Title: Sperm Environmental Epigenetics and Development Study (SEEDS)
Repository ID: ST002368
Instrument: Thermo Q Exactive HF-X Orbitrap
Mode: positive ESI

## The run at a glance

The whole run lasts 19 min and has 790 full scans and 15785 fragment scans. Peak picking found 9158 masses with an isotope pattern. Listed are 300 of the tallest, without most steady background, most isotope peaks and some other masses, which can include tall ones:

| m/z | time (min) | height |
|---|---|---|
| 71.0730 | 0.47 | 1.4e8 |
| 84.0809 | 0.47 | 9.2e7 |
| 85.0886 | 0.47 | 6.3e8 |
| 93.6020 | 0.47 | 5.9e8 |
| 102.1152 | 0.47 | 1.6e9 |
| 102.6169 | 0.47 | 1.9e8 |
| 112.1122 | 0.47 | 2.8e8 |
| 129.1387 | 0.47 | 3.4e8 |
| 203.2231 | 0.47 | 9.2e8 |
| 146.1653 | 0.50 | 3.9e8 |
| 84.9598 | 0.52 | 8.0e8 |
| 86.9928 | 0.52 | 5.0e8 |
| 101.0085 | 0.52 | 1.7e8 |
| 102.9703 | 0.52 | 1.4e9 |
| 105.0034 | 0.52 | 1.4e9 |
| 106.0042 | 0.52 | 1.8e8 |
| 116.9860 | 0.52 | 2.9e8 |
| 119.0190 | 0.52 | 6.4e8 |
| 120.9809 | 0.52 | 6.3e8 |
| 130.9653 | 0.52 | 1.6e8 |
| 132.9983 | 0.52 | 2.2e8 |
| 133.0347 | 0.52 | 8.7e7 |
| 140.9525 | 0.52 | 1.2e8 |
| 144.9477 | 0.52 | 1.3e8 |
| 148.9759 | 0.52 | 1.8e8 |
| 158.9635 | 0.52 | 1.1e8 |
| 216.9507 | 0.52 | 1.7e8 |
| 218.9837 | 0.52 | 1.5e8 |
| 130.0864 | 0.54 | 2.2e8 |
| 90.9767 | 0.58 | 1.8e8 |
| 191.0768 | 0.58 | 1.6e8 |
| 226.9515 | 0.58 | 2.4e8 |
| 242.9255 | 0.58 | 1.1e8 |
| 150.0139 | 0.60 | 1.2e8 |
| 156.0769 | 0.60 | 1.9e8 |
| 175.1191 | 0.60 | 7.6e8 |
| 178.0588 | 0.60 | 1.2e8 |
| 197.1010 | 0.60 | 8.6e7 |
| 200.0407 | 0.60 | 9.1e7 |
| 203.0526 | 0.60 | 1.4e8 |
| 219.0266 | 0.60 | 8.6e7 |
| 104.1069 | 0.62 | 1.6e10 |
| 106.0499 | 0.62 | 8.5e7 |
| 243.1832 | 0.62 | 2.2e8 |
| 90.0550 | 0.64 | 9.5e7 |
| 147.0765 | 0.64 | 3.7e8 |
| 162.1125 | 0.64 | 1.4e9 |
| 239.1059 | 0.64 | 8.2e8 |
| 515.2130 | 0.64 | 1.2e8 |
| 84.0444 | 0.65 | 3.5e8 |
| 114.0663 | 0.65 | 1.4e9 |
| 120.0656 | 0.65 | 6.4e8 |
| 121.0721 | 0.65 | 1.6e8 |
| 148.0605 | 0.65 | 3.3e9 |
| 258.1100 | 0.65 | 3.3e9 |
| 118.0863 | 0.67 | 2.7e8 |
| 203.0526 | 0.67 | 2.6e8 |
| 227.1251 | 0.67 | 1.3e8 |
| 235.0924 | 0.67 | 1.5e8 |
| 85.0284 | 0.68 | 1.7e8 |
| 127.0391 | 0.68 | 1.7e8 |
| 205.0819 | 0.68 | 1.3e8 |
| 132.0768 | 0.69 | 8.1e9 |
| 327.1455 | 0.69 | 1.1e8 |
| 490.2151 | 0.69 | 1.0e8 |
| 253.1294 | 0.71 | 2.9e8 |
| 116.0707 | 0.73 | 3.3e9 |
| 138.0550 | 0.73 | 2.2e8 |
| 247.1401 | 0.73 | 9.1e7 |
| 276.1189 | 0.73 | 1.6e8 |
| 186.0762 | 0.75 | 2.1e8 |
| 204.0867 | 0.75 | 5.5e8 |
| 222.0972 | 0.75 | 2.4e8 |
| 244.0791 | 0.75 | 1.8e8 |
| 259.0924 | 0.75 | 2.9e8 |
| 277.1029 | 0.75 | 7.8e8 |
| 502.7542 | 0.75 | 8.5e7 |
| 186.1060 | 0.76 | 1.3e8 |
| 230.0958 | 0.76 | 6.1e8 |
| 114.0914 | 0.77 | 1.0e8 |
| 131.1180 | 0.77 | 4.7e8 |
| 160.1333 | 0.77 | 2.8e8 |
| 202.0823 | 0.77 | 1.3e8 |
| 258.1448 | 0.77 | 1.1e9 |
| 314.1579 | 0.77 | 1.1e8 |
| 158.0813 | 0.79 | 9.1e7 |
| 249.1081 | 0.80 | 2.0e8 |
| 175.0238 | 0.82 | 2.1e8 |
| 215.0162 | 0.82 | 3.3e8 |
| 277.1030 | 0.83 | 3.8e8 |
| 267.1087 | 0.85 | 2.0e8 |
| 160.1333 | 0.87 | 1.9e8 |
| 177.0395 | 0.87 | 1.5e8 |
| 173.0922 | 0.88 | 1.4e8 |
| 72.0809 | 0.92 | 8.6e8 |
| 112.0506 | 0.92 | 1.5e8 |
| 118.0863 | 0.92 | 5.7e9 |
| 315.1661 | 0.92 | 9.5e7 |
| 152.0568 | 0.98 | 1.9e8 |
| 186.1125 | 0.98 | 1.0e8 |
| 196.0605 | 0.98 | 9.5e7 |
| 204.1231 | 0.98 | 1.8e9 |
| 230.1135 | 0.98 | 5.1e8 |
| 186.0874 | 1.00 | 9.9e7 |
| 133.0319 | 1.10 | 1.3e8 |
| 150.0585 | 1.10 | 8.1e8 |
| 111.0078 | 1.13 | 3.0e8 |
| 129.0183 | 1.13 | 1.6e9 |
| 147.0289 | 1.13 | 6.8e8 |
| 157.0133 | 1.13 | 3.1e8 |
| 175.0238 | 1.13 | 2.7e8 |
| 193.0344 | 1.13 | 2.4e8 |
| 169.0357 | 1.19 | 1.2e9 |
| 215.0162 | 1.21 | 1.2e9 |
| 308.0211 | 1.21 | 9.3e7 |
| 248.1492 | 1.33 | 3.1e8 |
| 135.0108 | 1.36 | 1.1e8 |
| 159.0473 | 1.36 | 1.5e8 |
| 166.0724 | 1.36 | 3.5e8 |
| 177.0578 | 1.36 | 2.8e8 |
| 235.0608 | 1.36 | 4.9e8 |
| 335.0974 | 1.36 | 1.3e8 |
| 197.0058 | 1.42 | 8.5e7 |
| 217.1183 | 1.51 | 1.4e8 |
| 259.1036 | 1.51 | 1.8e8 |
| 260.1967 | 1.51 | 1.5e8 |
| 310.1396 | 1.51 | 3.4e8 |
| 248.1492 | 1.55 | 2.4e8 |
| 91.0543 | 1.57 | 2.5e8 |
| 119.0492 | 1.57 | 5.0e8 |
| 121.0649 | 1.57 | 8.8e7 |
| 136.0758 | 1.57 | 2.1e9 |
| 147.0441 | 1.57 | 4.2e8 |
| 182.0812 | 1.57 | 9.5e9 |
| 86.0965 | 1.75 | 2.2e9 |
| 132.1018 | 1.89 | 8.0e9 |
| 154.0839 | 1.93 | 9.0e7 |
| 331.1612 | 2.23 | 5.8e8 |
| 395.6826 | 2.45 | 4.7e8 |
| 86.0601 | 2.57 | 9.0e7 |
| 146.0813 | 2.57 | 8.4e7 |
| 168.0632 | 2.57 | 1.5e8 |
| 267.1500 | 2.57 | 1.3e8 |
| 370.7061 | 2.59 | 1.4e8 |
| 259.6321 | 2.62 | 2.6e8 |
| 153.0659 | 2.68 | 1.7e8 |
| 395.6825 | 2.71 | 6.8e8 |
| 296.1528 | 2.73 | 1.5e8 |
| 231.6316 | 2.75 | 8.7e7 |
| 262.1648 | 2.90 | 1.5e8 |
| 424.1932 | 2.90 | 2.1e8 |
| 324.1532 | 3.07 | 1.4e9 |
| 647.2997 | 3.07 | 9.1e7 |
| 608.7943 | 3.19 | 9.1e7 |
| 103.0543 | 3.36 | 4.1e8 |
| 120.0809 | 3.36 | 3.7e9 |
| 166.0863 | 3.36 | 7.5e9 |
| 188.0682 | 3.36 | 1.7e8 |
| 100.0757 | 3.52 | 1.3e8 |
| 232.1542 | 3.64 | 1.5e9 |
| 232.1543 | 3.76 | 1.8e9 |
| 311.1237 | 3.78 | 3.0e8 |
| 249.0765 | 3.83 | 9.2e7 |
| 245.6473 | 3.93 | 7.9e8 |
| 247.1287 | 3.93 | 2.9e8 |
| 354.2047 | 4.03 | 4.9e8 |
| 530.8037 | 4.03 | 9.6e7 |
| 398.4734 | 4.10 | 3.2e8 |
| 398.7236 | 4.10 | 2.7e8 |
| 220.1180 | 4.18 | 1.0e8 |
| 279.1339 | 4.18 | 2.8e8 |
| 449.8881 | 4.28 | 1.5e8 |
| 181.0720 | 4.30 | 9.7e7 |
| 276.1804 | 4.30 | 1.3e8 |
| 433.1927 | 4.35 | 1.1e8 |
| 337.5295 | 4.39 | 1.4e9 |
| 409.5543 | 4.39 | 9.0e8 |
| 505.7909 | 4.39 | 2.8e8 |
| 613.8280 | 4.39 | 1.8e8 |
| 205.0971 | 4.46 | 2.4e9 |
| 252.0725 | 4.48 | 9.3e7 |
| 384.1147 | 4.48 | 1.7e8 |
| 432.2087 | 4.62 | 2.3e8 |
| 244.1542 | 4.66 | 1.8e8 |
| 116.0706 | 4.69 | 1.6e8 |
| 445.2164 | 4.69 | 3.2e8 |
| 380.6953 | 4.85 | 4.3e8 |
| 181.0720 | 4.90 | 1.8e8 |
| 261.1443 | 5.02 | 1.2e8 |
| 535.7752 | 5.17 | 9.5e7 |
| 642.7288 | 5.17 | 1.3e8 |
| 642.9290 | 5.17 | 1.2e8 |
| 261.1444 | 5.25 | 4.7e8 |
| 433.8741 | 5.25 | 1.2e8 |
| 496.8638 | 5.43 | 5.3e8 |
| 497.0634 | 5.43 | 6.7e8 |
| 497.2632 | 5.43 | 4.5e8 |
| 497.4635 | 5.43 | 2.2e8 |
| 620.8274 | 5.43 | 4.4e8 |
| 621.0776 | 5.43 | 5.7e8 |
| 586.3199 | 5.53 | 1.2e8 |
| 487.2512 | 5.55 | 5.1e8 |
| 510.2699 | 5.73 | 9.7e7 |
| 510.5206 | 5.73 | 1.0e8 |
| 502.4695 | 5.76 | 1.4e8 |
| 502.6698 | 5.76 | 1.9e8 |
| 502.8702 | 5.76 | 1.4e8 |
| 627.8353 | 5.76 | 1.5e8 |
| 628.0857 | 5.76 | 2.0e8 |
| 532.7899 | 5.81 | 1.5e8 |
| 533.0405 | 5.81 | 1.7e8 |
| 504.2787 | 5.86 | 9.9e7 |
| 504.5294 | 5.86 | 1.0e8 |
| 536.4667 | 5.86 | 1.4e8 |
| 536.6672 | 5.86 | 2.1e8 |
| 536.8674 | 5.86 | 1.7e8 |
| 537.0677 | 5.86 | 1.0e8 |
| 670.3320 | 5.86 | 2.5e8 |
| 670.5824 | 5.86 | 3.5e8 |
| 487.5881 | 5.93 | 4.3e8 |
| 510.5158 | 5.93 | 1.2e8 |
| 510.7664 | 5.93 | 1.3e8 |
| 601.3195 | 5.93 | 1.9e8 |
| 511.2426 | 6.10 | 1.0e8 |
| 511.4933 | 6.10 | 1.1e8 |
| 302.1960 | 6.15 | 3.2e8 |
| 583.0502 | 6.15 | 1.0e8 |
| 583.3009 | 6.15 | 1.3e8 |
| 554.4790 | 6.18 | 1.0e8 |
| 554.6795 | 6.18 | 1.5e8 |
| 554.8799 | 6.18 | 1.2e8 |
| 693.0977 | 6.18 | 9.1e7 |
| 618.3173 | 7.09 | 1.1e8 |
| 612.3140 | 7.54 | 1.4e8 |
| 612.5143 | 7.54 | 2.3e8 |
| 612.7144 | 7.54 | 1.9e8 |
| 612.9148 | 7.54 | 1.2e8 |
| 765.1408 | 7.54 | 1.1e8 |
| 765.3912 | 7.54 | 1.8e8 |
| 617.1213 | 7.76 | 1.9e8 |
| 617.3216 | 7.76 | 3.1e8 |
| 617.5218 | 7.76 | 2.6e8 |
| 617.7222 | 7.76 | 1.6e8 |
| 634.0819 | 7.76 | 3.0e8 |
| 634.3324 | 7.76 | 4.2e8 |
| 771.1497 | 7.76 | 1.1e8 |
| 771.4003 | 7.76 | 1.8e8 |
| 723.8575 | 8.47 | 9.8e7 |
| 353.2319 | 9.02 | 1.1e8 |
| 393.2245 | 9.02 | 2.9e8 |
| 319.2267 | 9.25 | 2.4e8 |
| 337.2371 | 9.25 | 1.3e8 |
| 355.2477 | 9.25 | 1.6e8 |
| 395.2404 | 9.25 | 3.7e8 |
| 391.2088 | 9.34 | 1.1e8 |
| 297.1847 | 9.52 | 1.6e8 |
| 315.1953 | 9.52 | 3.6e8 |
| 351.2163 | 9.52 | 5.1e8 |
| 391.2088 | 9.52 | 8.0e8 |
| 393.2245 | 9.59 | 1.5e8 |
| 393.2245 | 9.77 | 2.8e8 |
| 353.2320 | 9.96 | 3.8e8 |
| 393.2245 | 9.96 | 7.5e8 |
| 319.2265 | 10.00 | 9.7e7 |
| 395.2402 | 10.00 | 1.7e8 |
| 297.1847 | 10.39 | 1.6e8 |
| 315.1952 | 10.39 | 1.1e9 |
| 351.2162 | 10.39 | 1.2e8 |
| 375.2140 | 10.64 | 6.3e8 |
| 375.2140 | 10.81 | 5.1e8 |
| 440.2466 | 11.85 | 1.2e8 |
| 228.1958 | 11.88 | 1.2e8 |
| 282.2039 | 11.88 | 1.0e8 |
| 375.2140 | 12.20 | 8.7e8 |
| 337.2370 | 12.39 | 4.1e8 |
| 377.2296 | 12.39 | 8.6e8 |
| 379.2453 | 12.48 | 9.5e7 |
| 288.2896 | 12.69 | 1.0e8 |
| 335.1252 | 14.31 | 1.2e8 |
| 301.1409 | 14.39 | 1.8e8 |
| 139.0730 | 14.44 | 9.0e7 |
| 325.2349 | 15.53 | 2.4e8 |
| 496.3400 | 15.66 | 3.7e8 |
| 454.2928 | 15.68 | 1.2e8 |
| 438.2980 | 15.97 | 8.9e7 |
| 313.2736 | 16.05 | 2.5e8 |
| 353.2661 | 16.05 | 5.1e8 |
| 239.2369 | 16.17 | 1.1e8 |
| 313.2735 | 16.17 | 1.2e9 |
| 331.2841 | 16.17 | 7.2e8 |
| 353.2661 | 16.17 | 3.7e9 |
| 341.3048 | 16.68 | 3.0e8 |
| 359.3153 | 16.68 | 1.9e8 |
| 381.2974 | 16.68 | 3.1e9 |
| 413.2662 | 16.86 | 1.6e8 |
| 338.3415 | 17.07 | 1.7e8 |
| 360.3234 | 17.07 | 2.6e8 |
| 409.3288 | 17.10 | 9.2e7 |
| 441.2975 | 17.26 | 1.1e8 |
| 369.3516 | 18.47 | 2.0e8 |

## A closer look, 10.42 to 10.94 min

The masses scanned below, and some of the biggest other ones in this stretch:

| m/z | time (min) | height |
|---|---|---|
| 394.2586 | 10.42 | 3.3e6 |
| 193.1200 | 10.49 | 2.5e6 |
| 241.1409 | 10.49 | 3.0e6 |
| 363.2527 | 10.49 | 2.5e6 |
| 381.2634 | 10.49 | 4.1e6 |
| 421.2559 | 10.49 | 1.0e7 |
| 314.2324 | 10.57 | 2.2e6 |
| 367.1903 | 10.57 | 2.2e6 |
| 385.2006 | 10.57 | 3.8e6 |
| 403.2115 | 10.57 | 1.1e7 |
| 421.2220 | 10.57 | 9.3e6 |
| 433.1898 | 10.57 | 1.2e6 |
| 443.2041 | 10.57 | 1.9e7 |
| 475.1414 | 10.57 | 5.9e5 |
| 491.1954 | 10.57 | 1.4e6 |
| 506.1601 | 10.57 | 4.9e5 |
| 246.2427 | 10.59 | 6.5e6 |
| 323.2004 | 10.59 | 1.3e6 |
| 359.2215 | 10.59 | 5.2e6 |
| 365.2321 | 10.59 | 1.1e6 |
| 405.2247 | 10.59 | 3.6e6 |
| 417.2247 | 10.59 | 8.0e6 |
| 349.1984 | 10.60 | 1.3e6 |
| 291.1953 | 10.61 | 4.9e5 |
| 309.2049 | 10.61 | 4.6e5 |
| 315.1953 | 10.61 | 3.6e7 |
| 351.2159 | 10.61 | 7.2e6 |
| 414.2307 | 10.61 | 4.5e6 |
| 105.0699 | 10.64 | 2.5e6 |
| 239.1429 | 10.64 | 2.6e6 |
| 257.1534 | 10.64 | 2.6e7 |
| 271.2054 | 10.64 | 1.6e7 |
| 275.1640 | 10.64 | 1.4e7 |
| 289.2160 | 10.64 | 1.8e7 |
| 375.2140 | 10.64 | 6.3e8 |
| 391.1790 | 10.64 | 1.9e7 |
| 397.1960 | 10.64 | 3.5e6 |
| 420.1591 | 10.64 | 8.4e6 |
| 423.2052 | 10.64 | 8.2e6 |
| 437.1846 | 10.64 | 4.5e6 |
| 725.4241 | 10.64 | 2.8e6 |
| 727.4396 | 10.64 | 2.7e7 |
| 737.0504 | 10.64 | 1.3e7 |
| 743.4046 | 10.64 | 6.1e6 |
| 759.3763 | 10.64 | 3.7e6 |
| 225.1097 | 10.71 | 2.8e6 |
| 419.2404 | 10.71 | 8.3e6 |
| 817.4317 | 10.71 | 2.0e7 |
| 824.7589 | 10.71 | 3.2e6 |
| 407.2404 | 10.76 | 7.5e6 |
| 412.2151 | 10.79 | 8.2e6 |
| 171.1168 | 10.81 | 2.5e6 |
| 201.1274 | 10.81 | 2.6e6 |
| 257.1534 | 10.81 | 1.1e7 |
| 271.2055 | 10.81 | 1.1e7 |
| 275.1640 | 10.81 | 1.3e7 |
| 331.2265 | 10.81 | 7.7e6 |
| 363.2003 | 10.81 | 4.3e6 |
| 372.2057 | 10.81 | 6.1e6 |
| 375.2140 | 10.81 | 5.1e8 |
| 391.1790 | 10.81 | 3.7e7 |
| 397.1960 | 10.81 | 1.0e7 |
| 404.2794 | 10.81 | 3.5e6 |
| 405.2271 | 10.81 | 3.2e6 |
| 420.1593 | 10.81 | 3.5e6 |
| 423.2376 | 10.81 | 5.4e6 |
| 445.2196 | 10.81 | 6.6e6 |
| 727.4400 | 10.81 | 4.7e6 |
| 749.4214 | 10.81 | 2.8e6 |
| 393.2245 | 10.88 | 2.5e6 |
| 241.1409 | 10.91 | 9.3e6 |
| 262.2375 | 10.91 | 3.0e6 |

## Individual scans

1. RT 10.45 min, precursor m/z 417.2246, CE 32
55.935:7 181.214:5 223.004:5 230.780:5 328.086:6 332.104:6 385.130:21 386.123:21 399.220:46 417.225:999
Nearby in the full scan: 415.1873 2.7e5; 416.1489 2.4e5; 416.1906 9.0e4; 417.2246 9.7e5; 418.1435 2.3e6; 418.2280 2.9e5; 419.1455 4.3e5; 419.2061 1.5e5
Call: Best ion formula, uncertain: C22H34NaO6+. A better scan would help confirm this.

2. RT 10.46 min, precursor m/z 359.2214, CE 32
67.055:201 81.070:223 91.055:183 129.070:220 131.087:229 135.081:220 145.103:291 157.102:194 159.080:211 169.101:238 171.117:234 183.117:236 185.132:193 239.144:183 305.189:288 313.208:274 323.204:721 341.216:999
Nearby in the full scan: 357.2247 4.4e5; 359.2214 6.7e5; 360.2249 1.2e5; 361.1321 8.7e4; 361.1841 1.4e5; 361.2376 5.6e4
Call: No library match. No formula scored well. Precursor loses 3 H2O to 305.189. Small ions: 171.117 C13H15+, 169.101 C13H13+, 157.102 C12H13+, 135.081 C9H11O+, 129.070 C10H9+, 91.055 C7H7+, 81.070 C6H9+, 67.055 C5H7+. Possible markers: 91.055 (benzyl or tropylium).

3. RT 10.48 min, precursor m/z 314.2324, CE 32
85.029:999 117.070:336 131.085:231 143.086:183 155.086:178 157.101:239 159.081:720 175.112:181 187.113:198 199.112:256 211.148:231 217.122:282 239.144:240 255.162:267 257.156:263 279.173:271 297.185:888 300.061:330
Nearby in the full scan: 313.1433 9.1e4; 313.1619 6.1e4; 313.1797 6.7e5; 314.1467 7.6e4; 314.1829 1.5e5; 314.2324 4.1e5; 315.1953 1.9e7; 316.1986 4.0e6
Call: Ion formula C17H32NO4+; adduct and structure open.

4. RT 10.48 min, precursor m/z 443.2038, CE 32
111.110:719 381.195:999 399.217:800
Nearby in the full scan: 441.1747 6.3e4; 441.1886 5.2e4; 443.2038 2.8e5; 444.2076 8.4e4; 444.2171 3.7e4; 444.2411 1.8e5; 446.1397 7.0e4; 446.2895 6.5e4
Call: Best ion formula, uncertain: C23H32NaO7+. A better scan would help confirm this.

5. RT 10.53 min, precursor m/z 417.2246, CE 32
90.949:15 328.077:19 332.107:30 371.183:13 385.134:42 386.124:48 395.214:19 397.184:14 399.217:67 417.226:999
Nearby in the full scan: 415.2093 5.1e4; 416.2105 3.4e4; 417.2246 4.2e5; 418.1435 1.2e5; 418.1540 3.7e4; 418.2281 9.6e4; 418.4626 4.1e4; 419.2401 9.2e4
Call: Best ion formula, uncertain: C22H34NaO6+. A better scan would help confirm this.

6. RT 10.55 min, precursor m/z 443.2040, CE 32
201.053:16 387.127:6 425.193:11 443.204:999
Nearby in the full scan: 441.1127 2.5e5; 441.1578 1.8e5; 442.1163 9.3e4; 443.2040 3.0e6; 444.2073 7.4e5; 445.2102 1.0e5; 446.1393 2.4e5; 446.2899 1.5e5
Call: Best ion formula, uncertain: C23H32NaO7+. A better scan would help confirm this.
Peak formulas, by exact mass: m/z 201.053 C10H10NaO3+; m/z 425.193 C23H30NaO6+ (H2O lost); m/z 443.204 precursor

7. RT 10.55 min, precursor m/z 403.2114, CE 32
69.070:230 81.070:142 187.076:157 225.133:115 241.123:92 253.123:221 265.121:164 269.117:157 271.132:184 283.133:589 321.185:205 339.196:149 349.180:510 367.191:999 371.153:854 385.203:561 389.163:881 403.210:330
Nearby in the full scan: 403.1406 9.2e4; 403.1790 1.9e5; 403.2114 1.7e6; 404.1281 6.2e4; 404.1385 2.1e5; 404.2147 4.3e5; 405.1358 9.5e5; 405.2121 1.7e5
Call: Ion formula C23H31O6+; adduct and structure open.
Peak formulas, by exact mass: m/z 69.070 C5H9+; m/z 81.070 C6H9+; m/z 187.076 C12H11O2+; m/z 225.133 C9H21O6+; m/z 241.123 C16H17O2+; m/z 253.123 C17H17O2+; m/z 269.117 C17H17O3+; m/z 271.132 C17H19O3+; m/z 283.133 C18H19O3+; m/z 321.185 C22H25O2+; m/z 339.196 C22H27O3+ (CH2O2 + H2O lost); m/z 349.180 C23H25O3+ (3 H2O lost); m/z 367.191 C23H27O4+ (2 H2O lost); m/z 403.210 precursor

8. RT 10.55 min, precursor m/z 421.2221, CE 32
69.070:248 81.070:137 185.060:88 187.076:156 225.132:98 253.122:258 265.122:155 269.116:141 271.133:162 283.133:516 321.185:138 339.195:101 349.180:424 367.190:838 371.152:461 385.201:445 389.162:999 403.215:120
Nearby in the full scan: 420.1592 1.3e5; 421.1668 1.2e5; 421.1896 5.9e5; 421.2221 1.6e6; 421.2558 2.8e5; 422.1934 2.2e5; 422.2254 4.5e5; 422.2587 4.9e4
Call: Ion formula C23H33O7+; adduct and structure open.

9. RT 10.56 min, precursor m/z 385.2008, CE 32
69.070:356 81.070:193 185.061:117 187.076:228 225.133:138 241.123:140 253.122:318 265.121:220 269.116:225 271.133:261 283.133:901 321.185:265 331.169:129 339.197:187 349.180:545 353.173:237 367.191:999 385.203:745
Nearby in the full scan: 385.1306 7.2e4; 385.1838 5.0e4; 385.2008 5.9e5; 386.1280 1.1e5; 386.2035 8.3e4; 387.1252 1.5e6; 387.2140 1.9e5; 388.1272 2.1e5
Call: Elutes with scan 7, and the two masses fit one molecule, C23H30O6, as [M+H]+ there and [M+H-H2O]+ here. The ion is then C23H29O5+.
Peak formulas, by exact mass: m/z 69.070 C5H9+; m/z 81.070 C6H9+; m/z 185.061 C12H9O2+; m/z 187.076 C12H11O2+; m/z 241.123 C16H17O2+; m/z 253.122 C17H17O2+; m/z 271.133 C17H19O3+; m/z 283.133 C18H19O3+; m/z 321.185 C22H25O2+ (CH2O2 + H2O lost); m/z 331.169 C23H23O2+ (3 H2O lost); m/z 339.197 C22H27O3+ (CH2O2 lost); m/z 349.180 C23H25O3+ (2 H2O lost); m/z 367.191 C23H27O4+ (H2O lost); m/z 385.203 precursor

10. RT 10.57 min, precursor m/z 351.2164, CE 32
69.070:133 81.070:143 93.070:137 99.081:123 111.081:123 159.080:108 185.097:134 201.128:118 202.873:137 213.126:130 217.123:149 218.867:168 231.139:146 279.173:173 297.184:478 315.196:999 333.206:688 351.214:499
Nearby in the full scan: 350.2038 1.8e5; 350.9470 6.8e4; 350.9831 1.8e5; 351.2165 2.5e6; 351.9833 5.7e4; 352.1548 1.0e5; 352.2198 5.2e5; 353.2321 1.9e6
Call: C20H31O5+; most likely C20H30O5 as [M+H]+. No structure assigned.
Structure candidates for C20H30O5 [M+H]+, most likely first: 19-hydroxy-PGB2, CC(O)CCCC(O)C=CC1=C(CC=CCCCC(=O)O)C(=O)CC1 (12%); not listed (88%)
Peak formulas, by exact mass: m/z 69.070 C5H9+; m/z 81.070 C6H9+; m/z 93.070 C7H9+; m/z 99.081 C6H11O+; m/z 111.081 C7H11O+; m/z 159.080 C11H11O+; m/z 185.097 C13H13O+; m/z 201.128 C14H17O+; m/z 217.123 C14H17O2+; m/z 231.139 C15H19O2+; m/z 297.184 C20H25O2+ (3 H2O lost); m/z 315.196 C20H27O3+ (2 H2O lost); m/z 333.206 C20H29O4+ (H2O lost); m/z 351.214 precursor

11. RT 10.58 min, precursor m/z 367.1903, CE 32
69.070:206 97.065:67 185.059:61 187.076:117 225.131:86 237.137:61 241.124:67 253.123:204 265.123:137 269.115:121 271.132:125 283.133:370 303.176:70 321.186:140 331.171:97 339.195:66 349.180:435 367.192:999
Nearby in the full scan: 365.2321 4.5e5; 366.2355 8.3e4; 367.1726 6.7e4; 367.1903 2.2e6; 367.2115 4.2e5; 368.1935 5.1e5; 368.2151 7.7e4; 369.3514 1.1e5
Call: Elutes with scan 7, and the two masses fit one molecule, C23H30O6, as [M+H]+ there and [M+H-2H2O]+ here. That would make the ion C23H27O4+.
Peak formulas, by exact mass: m/z 69.070 C5H9+; m/z 97.065 C6H9O+; m/z 185.059 C12H9O2+; m/z 187.076 C12H11O2+; m/z 253.123 C17H17O2+; m/z 265.123 C18H17O2+; m/z 271.132 C17H19O3+ (C6H8O lost); m/z 283.133 C18H19O3+ (C5H8O lost); m/z 303.176 C22H23O+ (CH2O2 + H2O lost); m/z 339.195 C22H27O3+ (CO lost); m/z 349.180 C23H25O3+ (H2O lost); m/z 367.192 precursor

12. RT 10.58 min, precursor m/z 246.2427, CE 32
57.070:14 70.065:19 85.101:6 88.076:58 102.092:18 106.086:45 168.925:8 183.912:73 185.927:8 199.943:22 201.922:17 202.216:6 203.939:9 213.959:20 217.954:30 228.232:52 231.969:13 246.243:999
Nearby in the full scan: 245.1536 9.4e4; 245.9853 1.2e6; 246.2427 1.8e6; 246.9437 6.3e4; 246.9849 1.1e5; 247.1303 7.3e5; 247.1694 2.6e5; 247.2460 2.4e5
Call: Ion formula C14H32NO2+; adduct and structure open.
Peak formulas, by exact mass: m/z 57.070 C4H9+; m/z 85.101 C6H13+; m/z 202.216 C12H28NO+ (C2H4O lost); m/z 228.232 C14H30NO+ (H2O lost); m/z 246.243 precursor

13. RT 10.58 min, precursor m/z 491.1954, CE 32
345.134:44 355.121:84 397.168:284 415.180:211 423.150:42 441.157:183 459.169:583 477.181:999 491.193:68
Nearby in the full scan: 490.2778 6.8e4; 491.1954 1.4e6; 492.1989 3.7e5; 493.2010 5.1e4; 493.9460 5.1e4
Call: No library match. Candidate ion formulas, none certain: C23H31N4O6S+ 0.10. Precursor loses CH4O to 459.169.

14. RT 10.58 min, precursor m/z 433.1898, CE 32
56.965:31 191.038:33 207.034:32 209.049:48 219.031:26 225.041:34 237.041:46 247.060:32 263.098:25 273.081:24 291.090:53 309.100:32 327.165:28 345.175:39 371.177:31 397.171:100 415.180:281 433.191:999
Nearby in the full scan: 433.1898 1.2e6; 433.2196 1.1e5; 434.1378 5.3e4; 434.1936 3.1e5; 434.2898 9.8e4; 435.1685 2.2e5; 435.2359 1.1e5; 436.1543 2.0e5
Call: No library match. Candidate ion formulas, none certain: C21H29N4O4S+ 0.12. Precursor loses H2O to 415.180.

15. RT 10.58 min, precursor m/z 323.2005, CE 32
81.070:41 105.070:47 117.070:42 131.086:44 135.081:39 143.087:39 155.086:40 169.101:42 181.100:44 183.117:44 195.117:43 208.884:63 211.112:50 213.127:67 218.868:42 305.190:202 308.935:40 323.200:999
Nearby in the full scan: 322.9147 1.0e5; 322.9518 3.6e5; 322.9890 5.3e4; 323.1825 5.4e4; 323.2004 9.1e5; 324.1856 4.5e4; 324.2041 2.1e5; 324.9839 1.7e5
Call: Ion formula C22H27O2+; adduct and structure open.
Peak formulas, by exact mass: m/z 81.070 C6H9+; m/z 105.070 C8H9+; m/z 117.070 C9H9+; m/z 131.086 C10H11+; m/z 135.081 C9H11O+; m/z 143.087 C11H11+; m/z 155.086 C12H11+; m/z 169.101 C13H13+; m/z 183.117 C14H15+; m/z 195.117 C15H15+; m/z 211.112 C15H15O+; m/z 213.127 C15H17O+; m/z 305.190 C22H25O+ (H2O lost); m/z 323.200 precursor

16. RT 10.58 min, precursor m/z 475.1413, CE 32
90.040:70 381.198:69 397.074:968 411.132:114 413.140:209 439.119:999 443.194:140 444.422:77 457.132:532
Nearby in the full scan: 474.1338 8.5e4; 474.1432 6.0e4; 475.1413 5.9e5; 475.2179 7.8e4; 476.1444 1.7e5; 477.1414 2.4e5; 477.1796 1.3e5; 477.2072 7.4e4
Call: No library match. Candidate ion formulas, none certain: C23H24N4NaO4S+ 0.34. Precursor loses H2O to 457.132.

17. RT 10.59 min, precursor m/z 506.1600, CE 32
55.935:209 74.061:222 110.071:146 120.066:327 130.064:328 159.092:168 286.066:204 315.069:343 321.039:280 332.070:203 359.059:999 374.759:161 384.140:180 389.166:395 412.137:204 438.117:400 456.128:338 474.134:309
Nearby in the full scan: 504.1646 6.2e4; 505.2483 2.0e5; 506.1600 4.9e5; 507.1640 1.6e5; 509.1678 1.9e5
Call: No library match. No formula scored well. Precursor loses CH4O to 474.134. Small ions: 159.092 C10H11N2+, 120.066 C4H10NO3+, 110.071 C5H8N3+, 74.061 C3H8NO+. Possible markers: 159.092 (tryptophan immonium).

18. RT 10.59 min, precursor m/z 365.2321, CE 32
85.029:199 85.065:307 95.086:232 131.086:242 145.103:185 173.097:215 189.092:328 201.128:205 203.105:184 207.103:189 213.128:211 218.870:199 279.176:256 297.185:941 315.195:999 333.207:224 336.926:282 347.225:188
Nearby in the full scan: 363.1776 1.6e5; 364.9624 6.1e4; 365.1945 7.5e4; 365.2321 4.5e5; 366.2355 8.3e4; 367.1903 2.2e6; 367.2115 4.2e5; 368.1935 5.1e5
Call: Ion formula C21H33O5+; adduct and structure open.
Peak formulas, by exact mass: m/z 85.029 C4H5O2+; m/z 85.065 C5H9O+; m/z 95.086 C7H11+; m/z 131.086 C10H11+; m/z 201.128 C14H17O+; m/z 279.176 C20H23O+; m/z 297.185 C20H25O2+; m/z 315.195 C20H27O3+; m/z 333.207 C20H29O4+ (CH4O lost)

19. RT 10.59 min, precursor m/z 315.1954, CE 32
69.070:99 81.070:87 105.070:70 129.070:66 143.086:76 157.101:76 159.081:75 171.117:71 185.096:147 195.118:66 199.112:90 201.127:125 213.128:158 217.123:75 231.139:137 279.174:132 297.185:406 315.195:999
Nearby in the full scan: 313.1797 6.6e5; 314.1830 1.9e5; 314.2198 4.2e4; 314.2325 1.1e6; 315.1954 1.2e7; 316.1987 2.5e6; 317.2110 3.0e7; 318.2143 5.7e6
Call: Ion formula C20H27O3+; adduct and structure open.
Peak formulas, by exact mass: m/z 69.070 C5H9+; m/z 81.070 C6H9+; m/z 105.070 C8H9+; m/z 129.070 C10H9+; m/z 143.086 C11H11+; m/z 157.101 C12H13+; m/z 159.081 C11H11O+; m/z 171.117 C13H15+; m/z 185.096 C13H13O+; m/z 195.118 C15H15+; m/z 199.112 C14H15O+; m/z 201.127 C14H17O+; m/z 213.128 C15H17O+; m/z 217.123 C14H17O2+ (C6H10O lost); m/z 231.139 C15H19O2+ (C5H8O lost); m/z 279.174 C20H23O+ (2 H2O lost); m/z 297.185 C20H25O2+ (H2O lost); m/z 315.195 precursor

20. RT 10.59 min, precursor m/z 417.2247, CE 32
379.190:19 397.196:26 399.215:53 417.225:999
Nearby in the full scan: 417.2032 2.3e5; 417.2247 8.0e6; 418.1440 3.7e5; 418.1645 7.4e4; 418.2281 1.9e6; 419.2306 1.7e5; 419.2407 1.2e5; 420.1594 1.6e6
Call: C22H34NaO6+; most likely C22H34O6 as [M+Na]+. No structure assigned.
Peak formulas, by exact mass: m/z 399.215 C22H32NaO5+ (H2O lost); m/z 417.225 precursor

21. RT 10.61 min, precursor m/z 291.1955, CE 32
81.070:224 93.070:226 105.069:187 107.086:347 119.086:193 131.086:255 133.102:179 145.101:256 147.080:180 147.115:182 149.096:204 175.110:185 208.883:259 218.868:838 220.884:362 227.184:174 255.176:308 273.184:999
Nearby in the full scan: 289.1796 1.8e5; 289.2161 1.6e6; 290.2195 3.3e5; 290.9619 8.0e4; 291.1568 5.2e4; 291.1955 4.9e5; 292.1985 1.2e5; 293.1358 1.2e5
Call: Ion formula C18H27O3+; adduct and structure open.
Peak formulas, by exact mass: m/z 81.070 C6H9+; m/z 93.070 C7H9+; m/z 105.069 C8H9+; m/z 107.086 C8H11+; m/z 119.086 C9H11+; m/z 131.086 C10H11+; m/z 145.101 C11H13+; m/z 147.080 C10H11O+; m/z 149.096 C10H13O+; m/z 273.184 C18H25O2+ (H2O lost)

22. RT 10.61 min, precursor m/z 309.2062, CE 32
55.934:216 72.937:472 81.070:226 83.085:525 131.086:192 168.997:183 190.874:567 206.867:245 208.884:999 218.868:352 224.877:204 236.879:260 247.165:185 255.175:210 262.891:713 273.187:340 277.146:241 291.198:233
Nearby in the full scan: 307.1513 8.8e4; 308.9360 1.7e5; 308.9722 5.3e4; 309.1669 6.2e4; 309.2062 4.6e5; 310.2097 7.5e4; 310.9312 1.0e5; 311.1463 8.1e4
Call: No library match. No formula scored well. Precursor loses 3 H2O to 255.175. Small ions: 83.085 C6H11+, 81.070 C6H9+.

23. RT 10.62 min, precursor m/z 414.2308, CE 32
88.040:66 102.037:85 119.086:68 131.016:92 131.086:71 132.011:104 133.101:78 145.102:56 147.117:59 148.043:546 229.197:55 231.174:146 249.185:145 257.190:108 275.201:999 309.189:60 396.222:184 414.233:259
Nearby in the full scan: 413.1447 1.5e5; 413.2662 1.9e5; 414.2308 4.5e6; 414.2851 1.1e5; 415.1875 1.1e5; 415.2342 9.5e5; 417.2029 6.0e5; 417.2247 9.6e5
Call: Ion formula C21H36NO5S+; adduct and structure open.
Peak formulas, by exact mass: m/z 88.040 C3H6NO2+; m/z 102.037 C4H8NS+; m/z 119.086 C9H11+; m/z 131.016 C5H7O2S+; m/z 131.086 C10H11+; m/z 132.011 C4H6NO2S+; m/z 133.101 C10H13+; m/z 145.102 C11H13+; m/z 147.117 C11H15+; m/z 148.043 C5H10NO2S+; m/z 231.174 C16H23O+; m/z 249.185 C16H25O2+; m/z 257.190 C18H25O+; m/z 275.201 C18H27O2+; m/z 309.189 C18H29O2S+; m/z 396.222 C21H34NO4S+ (H2O lost); m/z 414.233 precursor

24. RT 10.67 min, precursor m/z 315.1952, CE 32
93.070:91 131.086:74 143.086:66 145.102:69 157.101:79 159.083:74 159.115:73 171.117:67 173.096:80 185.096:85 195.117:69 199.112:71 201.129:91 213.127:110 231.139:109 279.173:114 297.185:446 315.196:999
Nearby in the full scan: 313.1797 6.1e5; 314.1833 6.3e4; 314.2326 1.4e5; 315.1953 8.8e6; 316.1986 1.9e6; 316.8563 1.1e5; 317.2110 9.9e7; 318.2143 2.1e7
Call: Ion formula C20H27O3+; adduct and structure open.
Peak formulas, by exact mass: m/z 93.070 C7H9+; m/z 131.086 C10H11+; m/z 143.086 C11H11+; m/z 145.102 C11H13+; m/z 157.101 C12H13+; m/z 171.117 C13H15+; m/z 173.096 C12H13O+; m/z 185.096 C13H13O+; m/z 195.117 C15H15+; m/z 199.112 C14H15O+; m/z 201.129 C14H17O+; m/z 213.127 C15H17O+; m/z 231.139 C15H19O2+ (C5H8O lost); m/z 297.185 C20H25O2+ (H2O lost); m/z 315.196 precursor

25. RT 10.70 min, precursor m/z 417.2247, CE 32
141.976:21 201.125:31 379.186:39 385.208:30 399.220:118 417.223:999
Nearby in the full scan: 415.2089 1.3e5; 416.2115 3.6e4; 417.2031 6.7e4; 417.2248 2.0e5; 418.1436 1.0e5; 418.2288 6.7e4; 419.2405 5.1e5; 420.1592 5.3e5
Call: Best ion formula, uncertain: C22H34NaO6+.

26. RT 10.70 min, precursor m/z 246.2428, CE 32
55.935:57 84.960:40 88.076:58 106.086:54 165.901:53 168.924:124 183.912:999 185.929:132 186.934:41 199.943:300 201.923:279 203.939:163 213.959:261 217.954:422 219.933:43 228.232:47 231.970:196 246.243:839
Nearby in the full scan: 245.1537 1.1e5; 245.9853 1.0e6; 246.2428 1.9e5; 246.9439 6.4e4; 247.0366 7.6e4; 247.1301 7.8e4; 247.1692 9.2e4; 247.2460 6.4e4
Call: Best ion formula, uncertain: C14H32NO2+. Much of the strong signal is not assigned to this ion. The spectrum may be mixed.

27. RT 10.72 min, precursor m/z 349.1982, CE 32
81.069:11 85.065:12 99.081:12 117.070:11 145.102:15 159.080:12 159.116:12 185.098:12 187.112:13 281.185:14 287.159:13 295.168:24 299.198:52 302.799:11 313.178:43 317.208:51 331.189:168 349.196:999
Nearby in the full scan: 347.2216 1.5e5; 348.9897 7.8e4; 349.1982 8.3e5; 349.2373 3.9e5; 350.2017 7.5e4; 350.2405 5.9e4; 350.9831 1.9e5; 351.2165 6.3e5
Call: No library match. No formula scored well. Precursor loses H2O to 331.189, 2 H2O to 313.178. Small ions: 145.102 C11H13+, 117.070 C9H9+, 99.081 C6H11O+, 85.065 C5H9O+.

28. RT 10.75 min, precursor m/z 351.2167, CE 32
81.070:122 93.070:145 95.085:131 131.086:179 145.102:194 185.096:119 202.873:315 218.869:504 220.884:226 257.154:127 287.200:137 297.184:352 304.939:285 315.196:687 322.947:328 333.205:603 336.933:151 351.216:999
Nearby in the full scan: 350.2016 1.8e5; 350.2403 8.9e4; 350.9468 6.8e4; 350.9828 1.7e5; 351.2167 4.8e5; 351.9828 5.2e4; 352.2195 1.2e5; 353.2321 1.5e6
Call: C20H31O5+; most likely C20H30O5 as [M+H]+. No structure assigned.
Structure candidates for C20H30O5 [M+H]+, most likely first: 19-hydroxy-PGB2, CC(O)CCCC(O)C=CC1=C(CC=CCCCC(=O)O)C(=O)CC1 (12%); not listed (88%)
Peak formulas, by exact mass: m/z 81.070 C6H9+; m/z 93.070 C7H9+; m/z 95.085 C7H11+; m/z 131.086 C10H11+; m/z 185.096 C13H13O+; m/z 257.154 C17H21O2+; m/z 287.200 C19H27O2+ (CH2O2 + H2O lost); m/z 297.184 C20H25O2+ (3 H2O lost); m/z 315.196 C20H27O3+ (2 H2O lost); m/z 333.205 C20H29O4+ (H2O lost); m/z 351.216 precursor

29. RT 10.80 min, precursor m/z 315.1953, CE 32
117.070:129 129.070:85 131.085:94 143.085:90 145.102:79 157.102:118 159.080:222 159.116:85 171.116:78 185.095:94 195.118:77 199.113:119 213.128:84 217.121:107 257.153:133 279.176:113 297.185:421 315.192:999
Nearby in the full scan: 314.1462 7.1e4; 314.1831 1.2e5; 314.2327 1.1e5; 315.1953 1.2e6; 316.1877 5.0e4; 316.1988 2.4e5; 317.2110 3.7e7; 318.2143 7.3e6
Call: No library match. No formula scored well. Precursor loses H2O to 297.185. Small ions: 157.102 C12H13+, 143.085 C11H11+, 131.085 C10H11+, 129.070 C10H9+, 117.070 C9H9+.

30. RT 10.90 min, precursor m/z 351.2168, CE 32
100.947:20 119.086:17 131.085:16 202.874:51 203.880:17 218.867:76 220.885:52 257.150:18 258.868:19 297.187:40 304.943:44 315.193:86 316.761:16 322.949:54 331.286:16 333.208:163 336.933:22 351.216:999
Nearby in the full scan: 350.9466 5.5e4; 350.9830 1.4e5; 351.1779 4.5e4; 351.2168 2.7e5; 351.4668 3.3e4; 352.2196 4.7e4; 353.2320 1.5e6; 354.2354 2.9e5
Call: C20H31O5+; most likely C20H30O5 as [M+H]+. No structure assigned. The spectrum may be mixed.

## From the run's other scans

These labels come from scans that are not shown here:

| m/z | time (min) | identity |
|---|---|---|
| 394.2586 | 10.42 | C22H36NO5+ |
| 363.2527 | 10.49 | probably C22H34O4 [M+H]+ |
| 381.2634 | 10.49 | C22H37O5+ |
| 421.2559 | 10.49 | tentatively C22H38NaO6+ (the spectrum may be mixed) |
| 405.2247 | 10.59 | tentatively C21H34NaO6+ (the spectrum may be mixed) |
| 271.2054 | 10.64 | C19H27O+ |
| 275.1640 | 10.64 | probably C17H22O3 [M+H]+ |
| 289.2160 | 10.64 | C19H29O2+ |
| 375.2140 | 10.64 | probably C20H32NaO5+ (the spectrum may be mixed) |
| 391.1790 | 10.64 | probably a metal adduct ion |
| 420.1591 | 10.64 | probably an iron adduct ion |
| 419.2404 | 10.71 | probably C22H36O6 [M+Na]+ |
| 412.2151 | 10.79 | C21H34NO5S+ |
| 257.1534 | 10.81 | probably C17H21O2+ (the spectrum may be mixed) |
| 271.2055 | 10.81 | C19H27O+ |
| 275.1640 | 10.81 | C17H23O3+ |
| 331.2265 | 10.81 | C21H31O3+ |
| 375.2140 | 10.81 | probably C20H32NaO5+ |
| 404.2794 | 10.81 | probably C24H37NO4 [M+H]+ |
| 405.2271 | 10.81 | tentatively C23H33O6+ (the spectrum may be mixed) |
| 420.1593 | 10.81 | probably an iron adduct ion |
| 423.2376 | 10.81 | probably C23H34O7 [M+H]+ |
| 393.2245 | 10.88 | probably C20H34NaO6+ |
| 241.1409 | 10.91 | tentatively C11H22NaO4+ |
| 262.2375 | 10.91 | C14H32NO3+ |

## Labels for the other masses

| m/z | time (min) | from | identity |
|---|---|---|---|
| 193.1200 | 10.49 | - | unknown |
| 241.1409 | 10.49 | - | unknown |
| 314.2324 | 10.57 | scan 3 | probably C17H32NO4+ |
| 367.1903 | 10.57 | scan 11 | C23H27O4+ |
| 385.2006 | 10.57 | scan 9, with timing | probably [M+H-2H2O]+ of the molecule that gives 421.2220 (C23H32O7) |
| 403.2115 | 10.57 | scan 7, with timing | probably [M+H-H2O]+ of the molecule that gives 421.2220 (C23H32O7) |
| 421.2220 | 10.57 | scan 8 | probably C23H33O7+, which with 443.2041, 403.2115 and 385.2006 fits [M+H]+ of C23H32O7 |
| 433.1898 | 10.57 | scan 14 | unknown |
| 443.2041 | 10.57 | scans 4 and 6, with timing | probably [M+Na]+ of the molecule that gives 421.2220 (C23H32O7) |
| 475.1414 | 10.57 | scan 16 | unknown |
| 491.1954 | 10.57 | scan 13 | unknown |
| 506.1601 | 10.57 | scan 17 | unknown |
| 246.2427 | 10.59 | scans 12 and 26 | C14H32NO2+ |
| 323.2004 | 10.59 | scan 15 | C22H27O2+ |
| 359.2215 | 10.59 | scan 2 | unknown |
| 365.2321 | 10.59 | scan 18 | C21H33O5+ |
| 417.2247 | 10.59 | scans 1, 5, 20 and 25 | probably C22H34O6 [M+Na]+ |
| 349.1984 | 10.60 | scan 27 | unknown |
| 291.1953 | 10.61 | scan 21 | C18H27O3+ |
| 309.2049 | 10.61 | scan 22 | unknown |
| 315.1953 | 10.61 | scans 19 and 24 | C20H27O3+ |
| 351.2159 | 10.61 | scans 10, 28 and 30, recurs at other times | probably C20H30O5 [M+H]+ (perhaps background, or a peak's tail) |
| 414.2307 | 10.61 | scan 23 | C21H36NO5S+ |
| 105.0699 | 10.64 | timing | probably an in-source fragment of the molecule that gives 315.1953 (C20H27O3+) |
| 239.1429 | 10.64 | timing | probably [M+H-2H2O]+ of the molecule that gives 275.1640 (C17H22O3) |
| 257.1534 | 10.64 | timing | probably [M+H-H2O]+ of the molecule that gives 275.1640 (C17H22O3) |
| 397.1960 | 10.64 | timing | probably [M+2Na-H]+ of the molecule that gives 375.2140 (C20H32O5) |
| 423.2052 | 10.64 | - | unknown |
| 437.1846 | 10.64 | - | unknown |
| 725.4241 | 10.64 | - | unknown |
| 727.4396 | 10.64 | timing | probably [2M+Na]+ of the molecule that gives 375.2140 (C20H32O5) |
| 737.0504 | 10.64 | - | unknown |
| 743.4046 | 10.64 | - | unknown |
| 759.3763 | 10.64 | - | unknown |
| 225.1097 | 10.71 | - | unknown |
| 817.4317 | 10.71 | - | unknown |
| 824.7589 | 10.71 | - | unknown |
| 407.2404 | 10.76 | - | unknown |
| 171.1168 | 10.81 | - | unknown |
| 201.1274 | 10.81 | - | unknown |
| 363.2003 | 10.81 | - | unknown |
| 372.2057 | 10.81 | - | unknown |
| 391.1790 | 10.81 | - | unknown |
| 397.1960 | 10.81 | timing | probably [M+2Na-H]+ of the molecule that gives 375.2140 (C20H32O5) |
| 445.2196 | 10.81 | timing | probably [M+Na]+ of the molecule that gives 423.2376 (C23H34O7) |
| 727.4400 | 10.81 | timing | probably [2M+Na]+ of the molecule that gives 375.2140 (C20H32O5) |
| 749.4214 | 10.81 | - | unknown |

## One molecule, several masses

- At 10.57 min, 4 masses probably come from one molecule, C23H32O7: 421.2220 [M+H]+, 443.2041 [M+Na]+, 403.2115 [M+H-H2O]+ and 385.2006 [M+H-2H2O]+.
- At 10.64 min, 3 masses probably come from one molecule, C17H22O3: 275.1640 [M+H]+, 257.1534 [M+H-H2O]+ and 239.1429 [M+H-2H2O]+.
- At 10.64 min, 3 masses probably come from one molecule, C20H32O5: 375.2140 [M+Na]+, 397.1960 [M+2Na-H]+ and 727.4396 [2M+Na]+.
- At 10.81 min, 2 masses probably come from one molecule, C23H34O7: 423.2376 [M+H]+ and 445.2196 [M+Na]+.
- At 10.81 min, 3 masses probably come from one molecule, C20H32O5: 375.2140 [M+Na]+, 397.1960 [M+2Na-H]+ and 727.4400 [2M+Na]+.